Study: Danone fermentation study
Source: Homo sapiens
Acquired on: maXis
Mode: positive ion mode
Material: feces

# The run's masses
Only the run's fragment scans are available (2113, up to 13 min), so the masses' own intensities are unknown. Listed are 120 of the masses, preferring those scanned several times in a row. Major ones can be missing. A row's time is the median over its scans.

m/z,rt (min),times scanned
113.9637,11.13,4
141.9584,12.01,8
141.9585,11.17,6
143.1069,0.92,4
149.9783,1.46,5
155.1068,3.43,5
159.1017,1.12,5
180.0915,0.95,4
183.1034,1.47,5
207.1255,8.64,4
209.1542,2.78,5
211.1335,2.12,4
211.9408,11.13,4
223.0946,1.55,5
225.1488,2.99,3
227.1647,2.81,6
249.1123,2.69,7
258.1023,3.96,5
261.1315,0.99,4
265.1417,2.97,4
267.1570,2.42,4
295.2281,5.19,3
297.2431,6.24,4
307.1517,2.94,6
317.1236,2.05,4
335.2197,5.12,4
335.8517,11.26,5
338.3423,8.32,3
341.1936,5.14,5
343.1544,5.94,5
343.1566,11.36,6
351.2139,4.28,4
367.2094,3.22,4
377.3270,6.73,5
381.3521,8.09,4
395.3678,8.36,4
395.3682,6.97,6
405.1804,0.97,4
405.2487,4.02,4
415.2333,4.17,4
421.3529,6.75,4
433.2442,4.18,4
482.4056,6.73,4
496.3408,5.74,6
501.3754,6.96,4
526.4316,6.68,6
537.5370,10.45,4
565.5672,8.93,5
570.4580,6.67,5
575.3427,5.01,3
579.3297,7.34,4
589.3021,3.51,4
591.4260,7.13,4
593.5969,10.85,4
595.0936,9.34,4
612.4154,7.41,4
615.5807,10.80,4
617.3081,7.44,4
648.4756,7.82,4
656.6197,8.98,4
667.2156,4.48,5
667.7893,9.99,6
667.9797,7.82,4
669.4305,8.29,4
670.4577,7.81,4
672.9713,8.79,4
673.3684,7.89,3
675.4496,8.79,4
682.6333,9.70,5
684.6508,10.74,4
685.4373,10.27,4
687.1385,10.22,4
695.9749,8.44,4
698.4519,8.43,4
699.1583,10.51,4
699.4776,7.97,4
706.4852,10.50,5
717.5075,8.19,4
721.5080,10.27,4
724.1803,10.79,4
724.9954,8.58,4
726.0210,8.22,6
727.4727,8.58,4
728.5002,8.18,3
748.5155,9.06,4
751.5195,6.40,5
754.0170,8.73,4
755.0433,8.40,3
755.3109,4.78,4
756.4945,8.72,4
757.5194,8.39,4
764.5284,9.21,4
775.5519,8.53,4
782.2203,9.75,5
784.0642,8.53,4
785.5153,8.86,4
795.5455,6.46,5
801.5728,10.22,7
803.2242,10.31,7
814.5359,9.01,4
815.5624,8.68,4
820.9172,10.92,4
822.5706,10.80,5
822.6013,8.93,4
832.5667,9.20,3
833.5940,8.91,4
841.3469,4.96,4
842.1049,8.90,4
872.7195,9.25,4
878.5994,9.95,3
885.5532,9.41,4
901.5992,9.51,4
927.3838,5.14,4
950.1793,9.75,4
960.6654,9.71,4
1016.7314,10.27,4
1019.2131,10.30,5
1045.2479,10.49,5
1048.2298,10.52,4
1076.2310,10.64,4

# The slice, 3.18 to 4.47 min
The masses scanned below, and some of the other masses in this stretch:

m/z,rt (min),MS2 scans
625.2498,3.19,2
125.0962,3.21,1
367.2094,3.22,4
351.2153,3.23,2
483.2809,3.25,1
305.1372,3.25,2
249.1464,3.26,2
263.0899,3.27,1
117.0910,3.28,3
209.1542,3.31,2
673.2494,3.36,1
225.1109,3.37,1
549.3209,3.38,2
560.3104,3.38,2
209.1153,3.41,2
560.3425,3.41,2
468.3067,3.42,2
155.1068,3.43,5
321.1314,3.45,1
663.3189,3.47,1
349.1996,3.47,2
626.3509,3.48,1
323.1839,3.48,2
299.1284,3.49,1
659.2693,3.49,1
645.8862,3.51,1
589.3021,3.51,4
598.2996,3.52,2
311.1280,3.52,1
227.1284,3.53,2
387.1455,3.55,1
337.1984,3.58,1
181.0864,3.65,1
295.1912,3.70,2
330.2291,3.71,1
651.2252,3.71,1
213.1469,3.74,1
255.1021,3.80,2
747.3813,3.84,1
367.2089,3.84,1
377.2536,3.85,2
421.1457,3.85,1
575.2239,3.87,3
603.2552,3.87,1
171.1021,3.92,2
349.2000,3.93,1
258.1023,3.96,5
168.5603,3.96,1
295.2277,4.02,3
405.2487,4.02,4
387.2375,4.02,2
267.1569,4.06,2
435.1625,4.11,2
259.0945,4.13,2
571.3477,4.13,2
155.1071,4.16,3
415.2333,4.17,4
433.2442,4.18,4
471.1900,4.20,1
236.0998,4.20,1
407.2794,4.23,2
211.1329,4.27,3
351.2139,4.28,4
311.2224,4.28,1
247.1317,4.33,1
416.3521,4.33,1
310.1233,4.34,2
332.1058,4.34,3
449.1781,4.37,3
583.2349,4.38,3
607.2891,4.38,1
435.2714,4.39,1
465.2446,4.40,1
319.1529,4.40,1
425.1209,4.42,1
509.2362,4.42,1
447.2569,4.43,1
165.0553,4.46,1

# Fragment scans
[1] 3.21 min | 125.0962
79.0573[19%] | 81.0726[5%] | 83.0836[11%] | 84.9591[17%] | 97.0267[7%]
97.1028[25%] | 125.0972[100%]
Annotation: Composition C8H13O+; not identified further. This ion alone may not settle the call.

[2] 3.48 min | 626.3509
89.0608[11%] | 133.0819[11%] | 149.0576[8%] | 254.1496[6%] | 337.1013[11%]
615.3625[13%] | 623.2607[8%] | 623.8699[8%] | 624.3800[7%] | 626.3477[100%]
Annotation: Composition C30H53NNaO11+; not identified further. This ion alone may not settle the call.

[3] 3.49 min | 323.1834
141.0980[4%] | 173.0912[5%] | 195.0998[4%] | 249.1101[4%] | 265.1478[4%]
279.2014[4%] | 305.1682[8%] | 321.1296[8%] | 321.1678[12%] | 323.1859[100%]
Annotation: Ion formula probably C18H27O5+. The call may need more than this one scan.

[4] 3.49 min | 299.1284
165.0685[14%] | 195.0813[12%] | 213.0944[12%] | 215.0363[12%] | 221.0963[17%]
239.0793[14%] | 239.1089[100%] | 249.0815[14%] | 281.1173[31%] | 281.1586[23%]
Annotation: Precursor loses H2O to 281.1173. No formula scored well. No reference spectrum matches.

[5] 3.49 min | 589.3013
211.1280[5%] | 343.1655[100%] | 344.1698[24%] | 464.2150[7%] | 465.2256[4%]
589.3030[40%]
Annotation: Tentatively C=CC1=C(C)C(CC2=NC(=Cc3[nH]c(CC4NC(=O)C(C)=C4CC)c(C)c3CCC(=O)O)C(CCC(=O)O)=C2C)NC1=O (C33H40N4O6, [M+H]+). (p = 0.59). Class: Tetrapyrroles and derivatives.
Fragment ions: 211.1280: C7H19N2O5+; 343.1655: C19H23N2O4+; 465.2256: C28H33O6+; 589.3030: C33H41N4O6+ (precursor)
Ranked candidates for C33H40N4O6 [M+H]+: C=CC1=C(C)C(CC2=NC(=Cc3[nH]c(CC4NC(=O)C(C)=C4CC)c(C)c3CCC(=O)O)C(CCC(=O)O)=C2C)NC1=O, p=59%; none of these, p=41%

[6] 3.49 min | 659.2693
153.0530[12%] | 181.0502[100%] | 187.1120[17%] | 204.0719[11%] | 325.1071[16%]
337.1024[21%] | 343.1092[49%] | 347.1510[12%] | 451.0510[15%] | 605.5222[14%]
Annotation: Likely formula C34H42O13 ([M+H]+, ion C34H43O13+). This scan alone may not settle the call. (p = 0.71).
Fragment ions: 181.0502: C9H9O4+; 187.1120: C13H15O+; 325.1071: C19H17O5+; 347.1510: C19H23O6+; 451.0510: C19H15O13+

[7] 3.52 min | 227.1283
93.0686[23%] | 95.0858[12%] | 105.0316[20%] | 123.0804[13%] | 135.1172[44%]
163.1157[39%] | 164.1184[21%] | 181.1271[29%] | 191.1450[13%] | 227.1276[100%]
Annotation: Ion formula probably C12H19O4+.

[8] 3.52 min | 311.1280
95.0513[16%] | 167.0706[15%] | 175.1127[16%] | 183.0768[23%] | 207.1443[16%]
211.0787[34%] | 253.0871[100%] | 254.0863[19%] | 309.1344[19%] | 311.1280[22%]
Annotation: Ion formula probably C19H19O4+. Much of the strong signal is not assigned to this ion.

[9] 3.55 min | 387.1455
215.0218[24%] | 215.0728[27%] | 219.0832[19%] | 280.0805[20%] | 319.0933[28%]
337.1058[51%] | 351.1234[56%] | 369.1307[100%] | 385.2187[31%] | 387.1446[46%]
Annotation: Ion formula probably C21H23O7+. This scan alone may not settle the call.

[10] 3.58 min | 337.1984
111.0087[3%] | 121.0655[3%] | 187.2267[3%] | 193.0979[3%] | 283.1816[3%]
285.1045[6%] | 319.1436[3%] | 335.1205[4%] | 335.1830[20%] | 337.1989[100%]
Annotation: Ion formula probably C15H25N6O3+. This scan alone may not settle the call.

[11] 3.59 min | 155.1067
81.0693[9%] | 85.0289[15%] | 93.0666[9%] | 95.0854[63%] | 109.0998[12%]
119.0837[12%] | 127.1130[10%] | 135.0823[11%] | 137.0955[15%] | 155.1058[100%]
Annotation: Composition C9H15O2+; not identified further. (p = 1.00).
Fragment ions: 81.0693: C6H9+; 85.0289: C4H5O2+; 95.0854: C7H11+; 137.0955: C9H13O+; 155.1058: C9H15O2+ (precursor)
Ranked candidates for C9H14O2 [M+H]+: Octahydrocoumarin, trans-(-)-, O=C1CCC2CCCCC2O1, p=25%; CC1CCC2CCC(=O)OC12, p=9%; 5-methyl-1-oxaspiro[3.5]nonan-2-one, CC1CCCCC12CC(=O)O2, p=7%; none of these, p=59%

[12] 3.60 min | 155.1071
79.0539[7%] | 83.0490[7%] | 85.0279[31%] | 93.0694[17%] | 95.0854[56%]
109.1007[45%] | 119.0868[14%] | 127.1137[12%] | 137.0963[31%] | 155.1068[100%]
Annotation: Likely formula C9H14O2 ([M+H]+, ion C9H15O2+). (p = 0.90).
Fragment ions: 79.0539: C6H7+; 83.0490: C5H7O+; 85.0279: C4H5O2+; 93.0694: C7H9+; 95.0854: C7H11+; 109.1007: C8H13+; 137.0963: C9H13O+; 155.1068: C9H15O2+ (precursor)
Ranked candidates for C9H14O2 [M+H]+: 5-pent-1-enyloxolan-2-one, CCCC=CC1CCC(=O)O1, p=14%; 5-(3-methylbut-1-enyl)oxolan-2-one, CC(C)C=CC1CCC(=O)O1, p=4%; none of these, p=82%

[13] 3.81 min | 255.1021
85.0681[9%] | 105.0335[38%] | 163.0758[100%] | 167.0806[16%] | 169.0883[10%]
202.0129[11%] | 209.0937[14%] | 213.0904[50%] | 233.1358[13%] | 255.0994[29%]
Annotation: Composition C16H15O3+; not identified further. (p = 0.98).
Fragment ions: 105.0335: C7H5O+; 163.0758: C10H11O2+; 213.0904: C14H13O2+; 255.0994: C16H15O3+ (precursor)
Ranked candidates for C16H14O3 [M+H]+: Ketoprofen, CC(C(=O)O)c1cccc(C(=O)c2ccccc2)c1, p=10%; 5,6,7-trimethyl-3-(3-oxobut-1-ynyl)chromen-4-one, CC(=O)C#Cc1coc2cc(C)c(C)c(C)c2c1=O, p=8%; 3-(2-hydroxy-3-methoxyphenyl)-1-phenylprop-2-en-1-one, COc1cccc(C=CC(=O)c2ccccc2)c1O, p=6%; none of these, p=76%

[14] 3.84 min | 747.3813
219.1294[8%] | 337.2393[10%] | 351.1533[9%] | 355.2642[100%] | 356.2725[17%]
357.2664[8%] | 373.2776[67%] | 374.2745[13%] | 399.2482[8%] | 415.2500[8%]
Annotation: Likely formula C36H58O16 ([M+H]+, ion C36H59O16+). (p = 0.82).
Fragment ions: 337.2393: C20H33O4+; 355.2642: C24H35O2+; 356.2725: C24H36O2+•; 415.2500: C25H35O5+

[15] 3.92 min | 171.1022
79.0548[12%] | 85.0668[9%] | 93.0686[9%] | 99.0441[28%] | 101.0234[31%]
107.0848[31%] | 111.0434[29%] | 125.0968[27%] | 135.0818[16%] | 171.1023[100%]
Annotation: Likely formula C9H14O3 ([M+H]+, ion C9H15O3+). (p = 0.95).
Fragment ions: 79.0548: C6H7+; 99.0441: C5H7O2+; 101.0234: C4H5O3+; 107.0848: C8H11+; 111.0434: C6H7O2+; 125.0968: C8H13O+; 171.1023: C9H15O3+ (precursor)

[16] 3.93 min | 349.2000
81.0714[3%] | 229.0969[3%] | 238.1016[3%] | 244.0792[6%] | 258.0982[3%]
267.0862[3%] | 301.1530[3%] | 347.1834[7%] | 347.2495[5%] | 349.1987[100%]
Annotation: No formula scored well. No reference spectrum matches.

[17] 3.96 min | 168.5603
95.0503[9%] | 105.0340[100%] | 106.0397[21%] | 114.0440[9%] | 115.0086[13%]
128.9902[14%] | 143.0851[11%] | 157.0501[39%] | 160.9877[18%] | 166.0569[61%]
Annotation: No formula scored well. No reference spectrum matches.

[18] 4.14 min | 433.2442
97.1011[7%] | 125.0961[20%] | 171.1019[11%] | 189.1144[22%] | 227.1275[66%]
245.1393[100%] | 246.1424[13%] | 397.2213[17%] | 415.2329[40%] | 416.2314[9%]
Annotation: Ion formula probably C21H37O9+.
Fragment ions: 97.1011: C7H13+; 125.0961: C8H13O+; 171.1019: C9H15O3+; 227.1275: C12H19O4+; 245.1393: C12H21O5+; 397.2213: C21H33O7+; 415.2329: C21H35O8+

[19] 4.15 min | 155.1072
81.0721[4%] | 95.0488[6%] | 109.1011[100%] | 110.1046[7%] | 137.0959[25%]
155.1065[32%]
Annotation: Likely formula C9H14O2 ([M+H]+, ion C9H15O2+). (p = 0.98).
Fragment ions: 95.0488: C6H7O+; 109.1011: C8H13+; 137.0959: C9H13O+; 155.1065: C9H15O2+ (precursor)
Ranked candidates for C9H14O2 [M+H]+: 2-nonen-4-olide, CCCCCC1C=CC(=O)O1, p=43%; 2-butan-2-yl-2,3-dihydropyran-6-one, CCC(C)C1CC=CC(=O)O1, p=5%; 2-butyl-3-methyl-2H-furan-5-one, CCCCC1OC(=O)C=C1C, p=3%; none of these, p=49%

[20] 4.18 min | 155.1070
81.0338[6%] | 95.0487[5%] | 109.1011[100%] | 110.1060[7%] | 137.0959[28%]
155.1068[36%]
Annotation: Likely formula C9H14O2 ([M+H]+, ion C9H15O2+). (p = 0.98).
Fragment ions: 81.0338: C5H5O+; 95.0487: C6H7O+; 109.1011: C8H13+; 137.0959: C9H13O+; 155.1068: C9H15O2+ (precursor)
Ranked candidates for C9H14O2 [M+H]+: 2-nonen-4-olide, CCCCCC1C=CC(=O)O1, p=43%; 2-butan-2-yl-2,3-dihydropyran-6-one, CCC(C)C1CC=CC(=O)O1, p=5%; 2-butyl-3-methyl-2H-furan-5-one, CCCCC1OC(=O)C=C1C, p=3%; none of these, p=49%

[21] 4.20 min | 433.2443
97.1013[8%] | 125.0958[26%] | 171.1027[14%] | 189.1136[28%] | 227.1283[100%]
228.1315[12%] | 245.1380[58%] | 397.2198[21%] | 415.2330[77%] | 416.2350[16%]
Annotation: Ion formula probably C21H37O9+.
Fragment ions: 97.1013: C7H13+; 125.0958: C8H13O+; 227.1283: C12H19O4+; 245.1380: C12H21O5+; 415.2330: C21H35O8+

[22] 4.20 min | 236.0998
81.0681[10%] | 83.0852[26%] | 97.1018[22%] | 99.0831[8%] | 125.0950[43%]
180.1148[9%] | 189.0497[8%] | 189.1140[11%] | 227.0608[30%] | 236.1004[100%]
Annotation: Small ions: 83.0852 C6H11+. No formula scored well. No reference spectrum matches.

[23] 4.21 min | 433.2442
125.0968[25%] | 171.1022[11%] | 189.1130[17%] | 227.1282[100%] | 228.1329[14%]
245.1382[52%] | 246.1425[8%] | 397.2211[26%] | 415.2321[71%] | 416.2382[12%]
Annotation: Ion formula probably C21H37O9+.
Fragment ions: 125.0968: C8H13O+; 171.1022: C9H15O3+; 189.1130: C9H17O4+; 227.1282: C12H19O4+; 245.1382: C12H21O5+; 397.2211: C21H33O7+; 415.2321: C21H35O8+

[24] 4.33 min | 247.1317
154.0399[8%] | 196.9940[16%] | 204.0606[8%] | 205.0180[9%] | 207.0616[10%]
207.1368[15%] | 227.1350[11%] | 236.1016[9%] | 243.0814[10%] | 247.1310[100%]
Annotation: Ion formula probably C13H20NaO3+. This scan alone may not settle the call.

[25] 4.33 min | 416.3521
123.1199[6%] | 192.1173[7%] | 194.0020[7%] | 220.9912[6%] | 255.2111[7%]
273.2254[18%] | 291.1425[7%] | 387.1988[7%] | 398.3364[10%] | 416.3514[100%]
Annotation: Ion formula probably C27H46NO2+.

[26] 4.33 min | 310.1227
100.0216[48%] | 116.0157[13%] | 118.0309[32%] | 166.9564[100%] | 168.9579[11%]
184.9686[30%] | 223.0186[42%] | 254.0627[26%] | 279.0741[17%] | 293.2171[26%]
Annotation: Likely formula C12H24NO4PS ([M+H]+, ion C12H25NO4PS+). This scan alone may not settle the call. (p = 0.76).
Fragment ions: 100.0216: C4H6NS+; 116.0157: C4H6NOS+; 166.9564: C3H4O4PS+; 223.0186: C7H12O4PS+

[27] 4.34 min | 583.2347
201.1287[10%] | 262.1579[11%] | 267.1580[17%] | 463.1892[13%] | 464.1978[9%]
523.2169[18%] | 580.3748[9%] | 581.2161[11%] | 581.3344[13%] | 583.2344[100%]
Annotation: Ion formula probably C26H40NaO13+. This scan alone may not settle the call.

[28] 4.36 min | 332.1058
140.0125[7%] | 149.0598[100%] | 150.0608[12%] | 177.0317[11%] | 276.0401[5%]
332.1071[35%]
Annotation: Comes out with scan 26, and together they fit one molecule, C12H24NO4PS, as [M+H]+ there and [M+Na]+ here. Without that clue: Likely formula C16H17N3O3S ([M+H]+, ion C16H18N3O3S+). This scan alone may not settle the call. (p = 0.75).
Fragment ions: 149.0598: C9H9O2+; 332.1071: C16H18N3O3S+ (precursor)

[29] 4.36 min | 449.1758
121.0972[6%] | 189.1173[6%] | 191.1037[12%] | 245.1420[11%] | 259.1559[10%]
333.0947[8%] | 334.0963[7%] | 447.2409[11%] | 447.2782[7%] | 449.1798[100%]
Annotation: Ion formula probably C21H30NaO9+. This scan alone may not settle the call.

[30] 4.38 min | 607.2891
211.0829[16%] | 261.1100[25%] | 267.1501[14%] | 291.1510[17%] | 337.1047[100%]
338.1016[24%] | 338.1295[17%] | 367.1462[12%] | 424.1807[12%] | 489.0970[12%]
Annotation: Ion formula probably C33H44NaO9+. This scan alone may not settle the call. (p = 0.68).
Fragment ions: 261.1100: C13H18NaO4+; 337.1047: C18H18NaO5+; 338.1016: C16H18O8+•

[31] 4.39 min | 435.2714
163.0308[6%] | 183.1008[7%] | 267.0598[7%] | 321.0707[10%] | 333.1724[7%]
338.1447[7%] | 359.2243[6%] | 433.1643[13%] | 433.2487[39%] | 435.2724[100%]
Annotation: Ion formula probably C25H39O6+. This scan alone may not settle the call.

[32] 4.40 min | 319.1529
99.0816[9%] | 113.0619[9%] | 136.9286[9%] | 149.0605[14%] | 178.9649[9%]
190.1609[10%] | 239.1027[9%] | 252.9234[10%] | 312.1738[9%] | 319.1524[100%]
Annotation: Ion formula probably C18H23O5+. This scan alone may not settle the call.

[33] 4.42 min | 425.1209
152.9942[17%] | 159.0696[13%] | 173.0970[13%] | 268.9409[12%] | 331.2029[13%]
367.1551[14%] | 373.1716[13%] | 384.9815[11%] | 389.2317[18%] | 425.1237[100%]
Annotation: Ion formula probably C21H22NaO8+. This scan alone may not settle the call.

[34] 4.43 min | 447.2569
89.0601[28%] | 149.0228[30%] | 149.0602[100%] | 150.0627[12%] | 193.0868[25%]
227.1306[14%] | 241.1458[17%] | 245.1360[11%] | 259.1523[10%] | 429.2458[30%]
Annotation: Ion formula probably C22H39O9+.
Fragment ions: 89.0601: C4H9O2+; 149.0228: C8H5O3+; 149.0602: C9H9O2+; 193.0868: C11H13O3+

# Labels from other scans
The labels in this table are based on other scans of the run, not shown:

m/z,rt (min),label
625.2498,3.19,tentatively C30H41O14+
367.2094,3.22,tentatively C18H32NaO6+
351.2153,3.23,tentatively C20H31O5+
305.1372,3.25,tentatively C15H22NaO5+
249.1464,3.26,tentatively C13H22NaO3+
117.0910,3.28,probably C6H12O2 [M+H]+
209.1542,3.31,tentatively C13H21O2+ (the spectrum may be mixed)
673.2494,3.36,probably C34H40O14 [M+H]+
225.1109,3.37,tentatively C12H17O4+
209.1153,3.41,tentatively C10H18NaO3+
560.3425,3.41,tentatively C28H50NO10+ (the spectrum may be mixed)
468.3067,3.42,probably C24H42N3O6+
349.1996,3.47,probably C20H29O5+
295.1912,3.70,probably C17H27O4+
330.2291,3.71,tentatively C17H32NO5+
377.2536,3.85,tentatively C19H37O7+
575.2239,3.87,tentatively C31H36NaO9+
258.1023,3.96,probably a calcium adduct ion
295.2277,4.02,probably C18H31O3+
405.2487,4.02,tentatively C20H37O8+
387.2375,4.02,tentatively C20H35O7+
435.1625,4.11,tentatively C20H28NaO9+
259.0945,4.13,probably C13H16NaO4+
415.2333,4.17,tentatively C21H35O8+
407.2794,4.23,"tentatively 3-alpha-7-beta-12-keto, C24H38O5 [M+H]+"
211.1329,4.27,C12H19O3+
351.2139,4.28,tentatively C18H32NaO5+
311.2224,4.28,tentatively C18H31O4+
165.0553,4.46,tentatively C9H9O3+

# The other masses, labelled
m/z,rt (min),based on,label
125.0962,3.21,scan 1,probably C8H13O+
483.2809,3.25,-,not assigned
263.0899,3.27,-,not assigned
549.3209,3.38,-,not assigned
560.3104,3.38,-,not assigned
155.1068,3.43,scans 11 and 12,probably C9H14O2 [M+H]+
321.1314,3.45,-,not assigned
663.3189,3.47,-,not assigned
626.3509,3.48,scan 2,probably C30H53NNaO11+
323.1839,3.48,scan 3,tentatively C18H27O5+
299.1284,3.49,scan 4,not assigned
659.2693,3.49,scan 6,probably C34H42O13 [M+H]+
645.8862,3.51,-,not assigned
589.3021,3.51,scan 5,"tentatively C=CC1=C(C)C(CC2=NC(=Cc3[nH]c(CC4NC(=O)C(C)=C4CC)c(C)c3CCC(=O)O)C(CCC(=O)O)=C2C)NC1=O, C33H40N4O6 [M+H]+"
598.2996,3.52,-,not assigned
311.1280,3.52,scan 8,tentatively C19H19O4+ (the spectrum may be mixed)
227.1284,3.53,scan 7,tentatively C12H19O4+
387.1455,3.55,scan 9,tentatively C21H23O7+
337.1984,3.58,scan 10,tentatively C15H25N6O3+
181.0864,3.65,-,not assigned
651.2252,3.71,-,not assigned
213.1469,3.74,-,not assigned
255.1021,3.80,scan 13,C16H15O3+
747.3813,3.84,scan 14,probably C36H58O16 [M+H]+
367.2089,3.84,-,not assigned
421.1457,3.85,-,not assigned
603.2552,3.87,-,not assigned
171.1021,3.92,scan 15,probably C9H14O3 [M+H]+
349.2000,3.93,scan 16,not assigned
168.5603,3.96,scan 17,not assigned
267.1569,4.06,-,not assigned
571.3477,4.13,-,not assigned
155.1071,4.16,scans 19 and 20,probably C9H14O2 [M+H]+
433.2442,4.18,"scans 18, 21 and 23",tentatively C21H37O9+
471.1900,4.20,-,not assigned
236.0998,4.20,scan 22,not assigned
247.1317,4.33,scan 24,tentatively C13H20NaO3+
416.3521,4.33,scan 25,tentatively C27H46NO2+
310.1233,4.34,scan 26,probably C12H24NO4PS [M+H]+
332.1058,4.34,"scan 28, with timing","probably C16H17N3O3S [M+H]+, though it may just be [M+Na]+ of the molecule that gives 310.1233 (C12H24NO4PS)"
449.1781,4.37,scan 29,tentatively C21H30NaO9+
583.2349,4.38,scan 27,tentatively C26H40NaO13+
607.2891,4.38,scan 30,tentatively C33H44NaO9+
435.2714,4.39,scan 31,tentatively C25H39O6+
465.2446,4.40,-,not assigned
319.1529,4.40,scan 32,tentatively C18H23O5+
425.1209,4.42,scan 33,tentatively C21H22NaO8+
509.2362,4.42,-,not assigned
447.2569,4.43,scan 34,tentatively C22H39O9+